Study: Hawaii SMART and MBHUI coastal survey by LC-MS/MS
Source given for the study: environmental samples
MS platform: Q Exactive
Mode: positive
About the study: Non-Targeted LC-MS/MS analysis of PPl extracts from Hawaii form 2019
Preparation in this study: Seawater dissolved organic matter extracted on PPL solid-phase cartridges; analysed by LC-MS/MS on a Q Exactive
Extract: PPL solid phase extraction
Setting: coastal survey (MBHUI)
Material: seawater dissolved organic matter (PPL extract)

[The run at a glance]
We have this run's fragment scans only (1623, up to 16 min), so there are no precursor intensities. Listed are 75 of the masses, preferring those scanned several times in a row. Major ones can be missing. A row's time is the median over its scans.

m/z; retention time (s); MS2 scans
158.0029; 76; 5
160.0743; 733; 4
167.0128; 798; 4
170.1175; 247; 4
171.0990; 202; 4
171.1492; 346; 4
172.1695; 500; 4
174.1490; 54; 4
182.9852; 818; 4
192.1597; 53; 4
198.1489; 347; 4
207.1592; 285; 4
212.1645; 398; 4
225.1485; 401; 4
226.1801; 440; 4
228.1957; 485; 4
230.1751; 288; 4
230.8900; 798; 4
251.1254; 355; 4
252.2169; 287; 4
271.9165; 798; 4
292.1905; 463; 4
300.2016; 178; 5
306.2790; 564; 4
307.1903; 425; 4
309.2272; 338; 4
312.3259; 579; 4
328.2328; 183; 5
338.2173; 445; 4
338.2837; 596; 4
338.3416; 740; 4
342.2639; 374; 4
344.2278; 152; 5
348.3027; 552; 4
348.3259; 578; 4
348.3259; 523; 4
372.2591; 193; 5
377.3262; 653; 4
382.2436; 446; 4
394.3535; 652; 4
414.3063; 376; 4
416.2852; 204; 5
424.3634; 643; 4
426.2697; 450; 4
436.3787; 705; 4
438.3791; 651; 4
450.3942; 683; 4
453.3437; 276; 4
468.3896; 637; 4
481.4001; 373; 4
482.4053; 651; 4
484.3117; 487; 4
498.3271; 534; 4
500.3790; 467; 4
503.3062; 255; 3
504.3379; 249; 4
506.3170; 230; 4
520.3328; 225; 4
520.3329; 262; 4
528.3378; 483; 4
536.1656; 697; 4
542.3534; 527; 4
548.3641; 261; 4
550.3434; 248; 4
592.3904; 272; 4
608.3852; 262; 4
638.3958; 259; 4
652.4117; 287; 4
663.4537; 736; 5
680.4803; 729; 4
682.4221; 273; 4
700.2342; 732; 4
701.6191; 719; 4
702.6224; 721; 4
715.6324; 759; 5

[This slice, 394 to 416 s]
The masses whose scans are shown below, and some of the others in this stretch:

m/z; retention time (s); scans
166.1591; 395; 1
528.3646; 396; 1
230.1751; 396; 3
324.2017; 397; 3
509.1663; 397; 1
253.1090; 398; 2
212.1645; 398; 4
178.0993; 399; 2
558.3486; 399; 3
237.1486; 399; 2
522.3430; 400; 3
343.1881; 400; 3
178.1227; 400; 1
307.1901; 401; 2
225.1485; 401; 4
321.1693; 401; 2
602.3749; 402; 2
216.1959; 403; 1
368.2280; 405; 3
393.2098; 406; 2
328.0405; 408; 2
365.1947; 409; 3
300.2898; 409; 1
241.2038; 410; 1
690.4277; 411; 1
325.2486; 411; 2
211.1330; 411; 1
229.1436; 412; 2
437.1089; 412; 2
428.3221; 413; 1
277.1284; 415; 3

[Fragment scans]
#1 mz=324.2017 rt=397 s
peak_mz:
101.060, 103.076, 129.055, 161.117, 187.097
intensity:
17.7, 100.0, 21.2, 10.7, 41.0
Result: Ion C14H30NO7+, likely [M+NH4]+ of C14H26O7; structure open.
Fragment ions:
- 101.060 = C5H9O2+
- 103.076 = C5H11O2+
- 129.055 = C6H9O3+
- 161.117 = C8H17O3+

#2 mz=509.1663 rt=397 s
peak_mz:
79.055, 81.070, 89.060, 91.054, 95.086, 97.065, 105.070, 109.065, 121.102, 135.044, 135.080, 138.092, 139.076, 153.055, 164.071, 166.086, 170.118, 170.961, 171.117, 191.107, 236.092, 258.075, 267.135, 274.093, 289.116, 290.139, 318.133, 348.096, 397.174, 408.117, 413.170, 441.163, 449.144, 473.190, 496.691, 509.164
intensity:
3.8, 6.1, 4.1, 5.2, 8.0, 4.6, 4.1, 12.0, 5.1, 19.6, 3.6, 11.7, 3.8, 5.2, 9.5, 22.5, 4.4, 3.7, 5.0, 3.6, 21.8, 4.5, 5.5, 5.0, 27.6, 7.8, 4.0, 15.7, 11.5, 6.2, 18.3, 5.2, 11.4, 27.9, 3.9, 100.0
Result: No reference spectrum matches. No formula scored well. Small ions: 170.118 C9H16NO2+, 139.076 C8H11O2+, 138.092 C8H12NO+, 121.102 C9H13+, 109.065 C7H9O+, 105.070 C8H9+, 97.065 C6H9O+, 95.086 C7H11+, 91.054 C7H7+, 89.060 C4H9O2+, 81.070 C6H9+, 79.055 C6H7+. Commonly read as 91.054 (benzyl or tropylium), though other structures fit.

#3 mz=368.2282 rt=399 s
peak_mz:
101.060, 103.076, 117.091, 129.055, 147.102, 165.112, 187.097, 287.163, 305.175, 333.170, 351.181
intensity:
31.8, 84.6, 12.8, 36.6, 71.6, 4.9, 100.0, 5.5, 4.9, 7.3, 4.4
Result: Ion C16H34NO8+, likely [M+NH4]+ of C16H30O8; structure open.
Fragment ions:
- 101.060 = C5H9O2+
- 103.076 = C5H11O2+
- 117.091 = C6H13O2+
- 129.055 = C6H9O3+
- 147.102 = C7H15O3+
- 165.112 = C7H17O4+
- 187.097 = C9H15O4+

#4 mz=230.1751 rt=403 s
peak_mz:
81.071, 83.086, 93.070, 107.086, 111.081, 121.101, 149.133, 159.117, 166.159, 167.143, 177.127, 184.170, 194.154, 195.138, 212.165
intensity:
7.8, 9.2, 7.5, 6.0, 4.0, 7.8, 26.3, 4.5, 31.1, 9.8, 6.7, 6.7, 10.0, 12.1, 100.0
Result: Ion C12H24NO3+, likely [M+H]+ of C12H23NO3; structure open. Class: Fatty Acyls.
Chance of each structure for C12H23NO3 [M+H]+:
- 0.21 12-amino-12-oxododecanoic acid, NC(=O)CCCCCCCCCCC(=O)O (in silico)
- 0.79 none of these
Fragment ions:
- 81.071 = C6H9+
- 83.086 = C6H11+
- 93.070 = C7H9+
- 107.086 = C8H11+
- 111.081 = C7H11O+
- 121.101 = C9H13+
- 149.133 = C11H17+
- 159.117 = C12H15+
- 166.159 = C11H20N+
- 167.143 = C11H19O+
- 177.127 = C12H17O+
- 184.170 = C11H22NO+
- 194.154 = C12H20NO+
- 195.138 = C12H19O2+
- 212.165 = C12H22NO2+

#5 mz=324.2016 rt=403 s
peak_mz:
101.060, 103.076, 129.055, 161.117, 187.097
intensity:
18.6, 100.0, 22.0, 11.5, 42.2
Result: Ion C14H30NO7+, likely [M+NH4]+ of C14H26O7; structure open.
Fragment ions:
- 101.060 = C5H9O2+
- 103.076 = C5H11O2+
- 129.055 = C6H9O3+
- 161.117 = C8H17O3+

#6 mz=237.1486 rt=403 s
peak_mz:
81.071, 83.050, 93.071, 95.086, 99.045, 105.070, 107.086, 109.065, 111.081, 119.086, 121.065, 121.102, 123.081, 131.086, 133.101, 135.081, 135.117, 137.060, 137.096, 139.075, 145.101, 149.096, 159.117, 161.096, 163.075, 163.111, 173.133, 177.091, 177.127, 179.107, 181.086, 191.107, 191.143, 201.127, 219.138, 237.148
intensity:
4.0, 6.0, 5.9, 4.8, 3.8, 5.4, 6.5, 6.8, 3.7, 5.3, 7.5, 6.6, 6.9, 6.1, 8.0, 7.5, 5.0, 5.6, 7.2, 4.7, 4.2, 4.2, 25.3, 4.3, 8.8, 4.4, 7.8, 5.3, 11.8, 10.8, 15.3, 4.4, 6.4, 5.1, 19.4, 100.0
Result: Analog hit: parthenolide | C=C1C(=O)OC2C1CCC(C)=CCCC1(C)OC21 | [M+H]+ | delta -12.0000 | -C. Ion C14H21O3+, neutral C14H20O3. The link is tentative.
Fragment ions:
- 81.071 = C6H9+
- 93.071 = C7H9+
- 95.086 = C7H11+
- 105.070 = C8H9+
- 107.086 = C8H11+
- 109.065 = C7H9O+
- 111.081 = C7H11O+
- 119.086 = C9H11+
- 121.065 = C8H9O+
- 121.102 = C9H13+
- 123.081 = C8H11O+
- 131.086 = C10H11+
- 133.101 = C10H13+
- 135.081 = C9H11O+
- 135.117 = C10H15+
- 137.060 = C8H9O2+
- 139.075 = C8H11O2+
- 145.101 = C11H13+
- 149.096 = C10H13O+
- 159.117 = C12H15+
- 161.096 = C11H13O+
- 163.075 = C10H11O2+
- 163.111 = C11H15O+
- 173.133 = C13H17+
- 177.091 = C11H13O2+
- 177.127 = C12H17O+
- 179.107 = C11H15O2+
- 191.107 = C12H15O2+
- 191.143 = C13H19O+
- 201.127 = C14H17O+
- 219.138 = C14H19O2+
- 237.148 = C14H21O3+ (precursor)

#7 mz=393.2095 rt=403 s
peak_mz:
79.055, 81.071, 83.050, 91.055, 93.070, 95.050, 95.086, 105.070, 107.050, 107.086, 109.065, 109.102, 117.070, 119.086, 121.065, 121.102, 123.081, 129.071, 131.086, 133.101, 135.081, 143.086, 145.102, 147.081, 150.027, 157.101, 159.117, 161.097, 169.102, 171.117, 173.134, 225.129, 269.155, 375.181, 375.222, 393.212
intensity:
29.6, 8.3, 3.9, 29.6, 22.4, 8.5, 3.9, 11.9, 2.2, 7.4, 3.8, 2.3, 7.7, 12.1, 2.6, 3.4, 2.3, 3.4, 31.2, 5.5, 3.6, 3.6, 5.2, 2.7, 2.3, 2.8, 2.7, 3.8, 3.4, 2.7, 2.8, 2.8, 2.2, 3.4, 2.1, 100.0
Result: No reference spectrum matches. Candidate ion formulas, none certain: C22H33O4S+ 0.52; C16H34NaO9+ 0.35. The first would be C22H32O4S as [M+H]+. Assuming C22H33O4S+: peaks explained: 269.155 C18H21O2+, 225.129 C16H17O+, 173.134 C13H17+, 171.117 C13H15+, 169.102 C13H13+, 161.097 C11H13O+, 159.117 C12H15+, 157.101 C12H13+, 147.081 C10H11O+, 145.102 C11H13+, 143.086 C11H11+, 135.081 C9H11O+, 133.101 C10H13+, 131.086 C10H11+, 129.071 C10H9+, 123.081 C8H11O+, 121.102 C9H13+, 121.065 C8H9O+, 119.086 C9H11+, 117.070 C9H9+, 109.102 C8H13+, 109.065 C7H9O+, 107.086 C8H11+, 107.050 C7H7O+, 105.070 C8H9+, 95.086 C7H11+, 95.050 C6H7O+, 93.070 C7H9+, 91.055 C7H7+, 83.050 C5H7O+, 81.071 C6H9+, 79.055 C6H7+.

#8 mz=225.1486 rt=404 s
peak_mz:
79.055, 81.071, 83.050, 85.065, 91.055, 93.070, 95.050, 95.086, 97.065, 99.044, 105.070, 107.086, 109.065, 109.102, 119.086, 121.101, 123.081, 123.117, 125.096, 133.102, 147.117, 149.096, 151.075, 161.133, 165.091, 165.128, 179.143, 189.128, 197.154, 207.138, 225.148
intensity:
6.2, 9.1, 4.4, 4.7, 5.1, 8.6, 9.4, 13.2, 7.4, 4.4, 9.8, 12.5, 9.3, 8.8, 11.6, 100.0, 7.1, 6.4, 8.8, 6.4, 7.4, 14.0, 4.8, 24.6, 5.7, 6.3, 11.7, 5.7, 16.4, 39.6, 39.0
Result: Ion C13H21O3+, likely [M+H]+ of C13H20O3; structure open.
Fragment ions:
- 79.055 = C6H7+
- 81.071 = C6H9+
- 83.050 = C5H7O+
- 85.065 = C5H9O+
- 91.055 = C7H7+
- 93.070 = C7H9+
- 95.050 = C6H7O+
- 95.086 = C7H11+
- 97.065 = C6H9O+
- 99.044 = C5H7O2+
- 105.070 = C8H9+
- 107.086 = C8H11+
- 109.065 = C7H9O+
- 109.102 = C8H13+
- 119.086 = C9H11+
- 121.101 = C9H13+
- 123.081 = C8H11O+
- 123.117 = C9H15+
- 125.096 = C8H13O+
- 133.102 = C10H13+
- 147.117 = C11H15+
- 149.096 = C10H13O+
- 151.075 = C9H11O2+
- 161.133 = C12H17+
- 165.091 = C10H13O2+
- 165.128 = C11H17O+
- 179.143 = C12H19O+
- 189.128 = C13H17O+
- 197.154 = C12H21O2+
- 207.138 = C13H19O2+
- 225.148 = C13H21O3+ (precursor)

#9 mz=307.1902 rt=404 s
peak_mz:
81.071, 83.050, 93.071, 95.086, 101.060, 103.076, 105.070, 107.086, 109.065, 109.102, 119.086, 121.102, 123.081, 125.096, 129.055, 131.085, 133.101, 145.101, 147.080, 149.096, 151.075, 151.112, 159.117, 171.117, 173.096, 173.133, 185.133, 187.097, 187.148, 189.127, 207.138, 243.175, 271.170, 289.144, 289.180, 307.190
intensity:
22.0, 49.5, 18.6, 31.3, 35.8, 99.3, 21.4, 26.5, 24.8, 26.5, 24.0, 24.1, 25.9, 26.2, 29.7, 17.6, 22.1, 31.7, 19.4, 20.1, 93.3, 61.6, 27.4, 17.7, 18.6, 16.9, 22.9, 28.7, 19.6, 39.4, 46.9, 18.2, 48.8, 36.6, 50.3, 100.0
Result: Ion formula C18H27O4+; adduct and structure open.
Fragment ions:
- 81.071 = C6H9+
- 83.050 = C5H7O+
- 93.071 = C7H9+
- 95.086 = C7H11+
- 101.060 = C5H9O2+
- 103.076 = C5H11O2+
- 105.070 = C8H9+
- 107.086 = C8H11+
- 109.065 = C7H9O+
- 109.102 = C8H13+
- 119.086 = C9H11+
- 121.102 = C9H13+
- 123.081 = C8H11O+
- 125.096 = C8H13O+
- 129.055 = C6H9O3+
- 131.085 = C10H11+
- 133.101 = C10H13+
- 145.101 = C11H13+
- 147.080 = C10H11O+
- 149.096 = C10H13O+
- 151.075 = C9H11O2+
- 151.112 = C10H15O+
- 159.117 = C12H15+
- 171.117 = C13H15+
- 173.096 = C12H13O+
- 173.133 = C13H17+
- 185.133 = C14H17+
- 187.097 = C9H15O4+
- 187.148 = C14H19+
- 189.127 = C13H17O+
- 207.138 = C13H19O2+
- 243.175 = C17H23O+
- 271.170 = C18H23O2+
- 289.180 = C18H25O3+
- 307.190 = C18H27O4+ (precursor)

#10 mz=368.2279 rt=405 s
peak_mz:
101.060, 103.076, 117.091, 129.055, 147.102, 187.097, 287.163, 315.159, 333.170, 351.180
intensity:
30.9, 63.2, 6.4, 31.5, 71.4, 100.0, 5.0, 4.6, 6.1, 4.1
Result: Ion C16H34NO8+, likely [M+NH4]+ of C16H30O8; structure open.
Fragment ions:
- 101.060 = C5H9O2+
- 103.076 = C5H11O2+
- 117.091 = C6H13O2+
- 129.055 = C6H9O3+
- 147.102 = C7H15O3+
- 187.097 = C9H15O4+

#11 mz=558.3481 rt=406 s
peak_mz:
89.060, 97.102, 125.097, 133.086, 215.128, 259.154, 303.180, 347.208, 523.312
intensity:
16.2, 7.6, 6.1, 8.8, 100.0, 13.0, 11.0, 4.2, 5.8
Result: Ion C25H52NO12+, likely [M+NH4]+ of C25H48O12; structure open.
Chance of each structure for C25H48O12 [M+NH4]+:
- 0.13 O=C(O)CCCCCCCC(=O)OCCOCCOCCOCCOCCOCCOCCOCCO (in silico)
- 0.09 O=C(CCCCCCCC(=O)OCCOCCOCCOCCO)OCCOCCOCCOCCO (in silico)
- 0.78 none of these
Fragment ions:
- 89.060 = C4H9O2+
- 97.102 = C7H13+
- 125.097 = C8H13O+
- 133.086 = C6H13O3+
- 215.128 = C11H19O4+
- 303.180 = C15H27O6+
- 523.312 = C25H47O11+

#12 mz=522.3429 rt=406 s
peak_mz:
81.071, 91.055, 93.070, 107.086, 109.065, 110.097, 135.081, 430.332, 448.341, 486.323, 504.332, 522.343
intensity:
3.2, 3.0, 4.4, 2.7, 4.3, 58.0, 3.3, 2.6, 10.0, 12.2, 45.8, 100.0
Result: Ion formula C29H48NO7+; adduct and structure open.
Fragment ions:
- 81.071 = C6H9+
- 91.055 = C7H7+
- 93.070 = C7H9+
- 107.086 = C8H11+
- 109.065 = C7H9O+
- 110.097 = C7H12N+
- 135.081 = C9H11O+
- 430.332 = C27H44NO3+
- 486.323 = C29H44NO5+
- 504.332 = C29H46NO6+
- 522.343 = C29H48NO7+ (precursor)

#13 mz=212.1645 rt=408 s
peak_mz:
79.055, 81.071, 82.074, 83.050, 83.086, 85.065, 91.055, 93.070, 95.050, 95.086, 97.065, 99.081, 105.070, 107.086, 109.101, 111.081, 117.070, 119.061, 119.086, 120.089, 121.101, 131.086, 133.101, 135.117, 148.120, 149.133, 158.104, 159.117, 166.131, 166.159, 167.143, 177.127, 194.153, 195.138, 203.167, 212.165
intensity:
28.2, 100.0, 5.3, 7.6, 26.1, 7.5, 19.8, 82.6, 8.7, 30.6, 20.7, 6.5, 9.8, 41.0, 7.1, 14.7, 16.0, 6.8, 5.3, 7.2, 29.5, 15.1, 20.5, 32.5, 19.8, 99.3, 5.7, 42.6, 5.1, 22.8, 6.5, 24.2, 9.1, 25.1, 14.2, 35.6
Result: Comes out with scan 4, and together they fit one molecule, C12H23NO3, as [M+H]+ there and [M+H-H2O]+ here. The ion is then C12H22NO2+.
Fragment ions:
- 79.055 = C6H7+
- 81.071 = C6H9+
- 83.050 = C5H7O+
- 83.086 = C6H11+
- 85.065 = C5H9O+
- 91.055 = C7H7+
- 93.070 = C7H9+
- 95.050 = C6H7O+
- 95.086 = C7H11+
- 97.065 = C6H9O+
- 99.081 = C6H11O+
- 105.070 = C8H9+
- 107.086 = C8H11+
- 109.101 = C8H13+
- 111.081 = C7H11O+
- 117.070 = C9H9+
- 119.086 = C9H11+
- 121.101 = C9H13+
- 131.086 = C10H11+
- 133.101 = C10H13+
- 135.117 = C10H15+
- 149.133 = C11H17+
- 159.117 = C12H15+
- 166.159 = C11H20N+
- 167.143 = C11H19O+
- 177.127 = C12H17O+
- 195.138 = C12H19O2+
- 212.165 = C12H22NO2+ (precursor)

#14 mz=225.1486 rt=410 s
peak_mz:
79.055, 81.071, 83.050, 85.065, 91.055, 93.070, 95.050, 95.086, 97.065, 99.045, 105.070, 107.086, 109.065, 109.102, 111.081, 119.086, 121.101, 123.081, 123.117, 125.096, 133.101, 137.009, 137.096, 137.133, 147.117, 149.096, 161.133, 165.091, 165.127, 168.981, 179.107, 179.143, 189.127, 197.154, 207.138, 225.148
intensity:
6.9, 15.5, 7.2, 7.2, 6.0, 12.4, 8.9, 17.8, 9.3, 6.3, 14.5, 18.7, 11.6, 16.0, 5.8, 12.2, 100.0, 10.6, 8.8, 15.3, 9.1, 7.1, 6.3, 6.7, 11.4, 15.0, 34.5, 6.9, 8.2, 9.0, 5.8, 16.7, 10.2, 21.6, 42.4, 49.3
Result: Ion C13H21O3+, likely [M+H]+ of C13H20O3; structure open.
Fragment ions:
- 79.055 = C6H7+
- 81.071 = C6H9+
- 83.050 = C5H7O+
- 85.065 = C5H9O+
- 91.055 = C7H7+
- 93.070 = C7H9+
- 95.050 = C6H7O+
- 95.086 = C7H11+
- 97.065 = C6H9O+
- 99.045 = C5H7O2+
- 105.070 = C8H9+
- 107.086 = C8H11+
- 109.065 = C7H9O+
- 109.102 = C8H13+
- 111.081 = C7H11O+
- 119.086 = C9H11+
- 121.101 = C9H13+
- 123.081 = C8H11O+
- 123.117 = C9H15+
- 125.096 = C8H13O+
- 133.101 = C10H13+
- 137.096 = C9H13O+
- 137.133 = C10H17+
- 147.117 = C11H15+
- 149.096 = C10H13O+
- 161.133 = C12H17+
- 165.091 = C10H13O2+
- 165.127 = C11H17O+
- 179.107 = C11H15O2+
- 179.143 = C12H19O+
- 189.127 = C13H17O+
- 197.154 = C12H21O2+
- 207.138 = C13H19O2+
- 225.148 = C13H21O3+ (precursor)

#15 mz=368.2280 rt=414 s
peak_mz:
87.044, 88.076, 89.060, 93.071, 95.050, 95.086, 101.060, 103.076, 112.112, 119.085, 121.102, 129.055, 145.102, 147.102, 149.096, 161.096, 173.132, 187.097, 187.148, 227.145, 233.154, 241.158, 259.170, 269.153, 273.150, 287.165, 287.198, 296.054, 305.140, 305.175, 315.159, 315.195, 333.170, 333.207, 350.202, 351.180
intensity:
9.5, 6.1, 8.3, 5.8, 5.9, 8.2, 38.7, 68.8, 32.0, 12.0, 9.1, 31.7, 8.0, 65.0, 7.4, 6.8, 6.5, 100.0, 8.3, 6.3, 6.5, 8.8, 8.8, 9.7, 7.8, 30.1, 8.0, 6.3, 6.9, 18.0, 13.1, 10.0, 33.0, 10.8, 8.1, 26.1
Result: Ion formula C16H34NO8+; adduct and structure open.
Fragment ions:
- 87.044 = C4H7O2+
- 89.060 = C4H9O2+
- 93.071 = C7H9+
- 95.050 = C6H7O+
- 95.086 = C7H11+
- 101.060 = C5H9O2+
- 103.076 = C5H11O2+
- 119.085 = C9H11+
- 121.102 = C9H13+
- 129.055 = C6H9O3+
- 145.102 = C11H13+
- 147.102 = C7H15O3+
- 149.096 = C10H13O+
- 161.096 = C11H13O+
- 173.132 = C13H17+
- 187.097 = C9H15O4+
- 187.148 = C14H19+
- 233.154 = C15H21O2+

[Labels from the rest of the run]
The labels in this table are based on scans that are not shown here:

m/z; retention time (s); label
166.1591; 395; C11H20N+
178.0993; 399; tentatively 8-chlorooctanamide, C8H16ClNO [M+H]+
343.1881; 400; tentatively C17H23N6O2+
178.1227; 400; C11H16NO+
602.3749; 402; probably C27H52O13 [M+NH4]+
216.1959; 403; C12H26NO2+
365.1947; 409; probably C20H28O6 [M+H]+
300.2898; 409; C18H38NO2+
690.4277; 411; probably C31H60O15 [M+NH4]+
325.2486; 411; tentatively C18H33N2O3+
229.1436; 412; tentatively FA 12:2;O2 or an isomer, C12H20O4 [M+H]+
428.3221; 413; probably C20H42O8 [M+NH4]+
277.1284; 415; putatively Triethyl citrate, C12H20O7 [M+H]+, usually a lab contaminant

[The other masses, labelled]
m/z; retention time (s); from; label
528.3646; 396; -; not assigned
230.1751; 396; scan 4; probably C12H23NO3 [M+H]+
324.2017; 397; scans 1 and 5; probably C14H26O7 [M+NH4]+
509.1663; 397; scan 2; not assigned
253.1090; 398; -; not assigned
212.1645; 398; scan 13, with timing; probably [M+H-H2O]+ of the molecule that gives 230.1751 (C12H23NO3)
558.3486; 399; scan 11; probably C25H48O12 [M+NH4]+
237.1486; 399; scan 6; probably C14H20O3 [M+H]+
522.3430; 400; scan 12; C29H48NO7+
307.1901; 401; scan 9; C18H27O4+
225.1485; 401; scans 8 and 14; probably C13H20O3 [M+H]+
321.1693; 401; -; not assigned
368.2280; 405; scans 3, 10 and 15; probably C16H30O8 [M+NH4]+
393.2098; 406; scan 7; not assigned
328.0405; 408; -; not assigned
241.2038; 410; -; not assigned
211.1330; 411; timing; probably [M+H-H2O]+ of the molecule that gives 229.1436 (tentatively FA 12:2;O2 or an isomer)
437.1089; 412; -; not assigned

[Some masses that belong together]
- At 396 s, 2 masses probably come from one molecule, C12H23NO3: 230.1751 [M+H]+ and 212.1645 [M+H-H2O]+.
- At 412 s, 2 masses probably come from one molecule, tentatively FA 12:2;O2 or an isomer (C12H20O4): 229.1436 [M+H]+ and 211.1330 [M+H-H2O]+.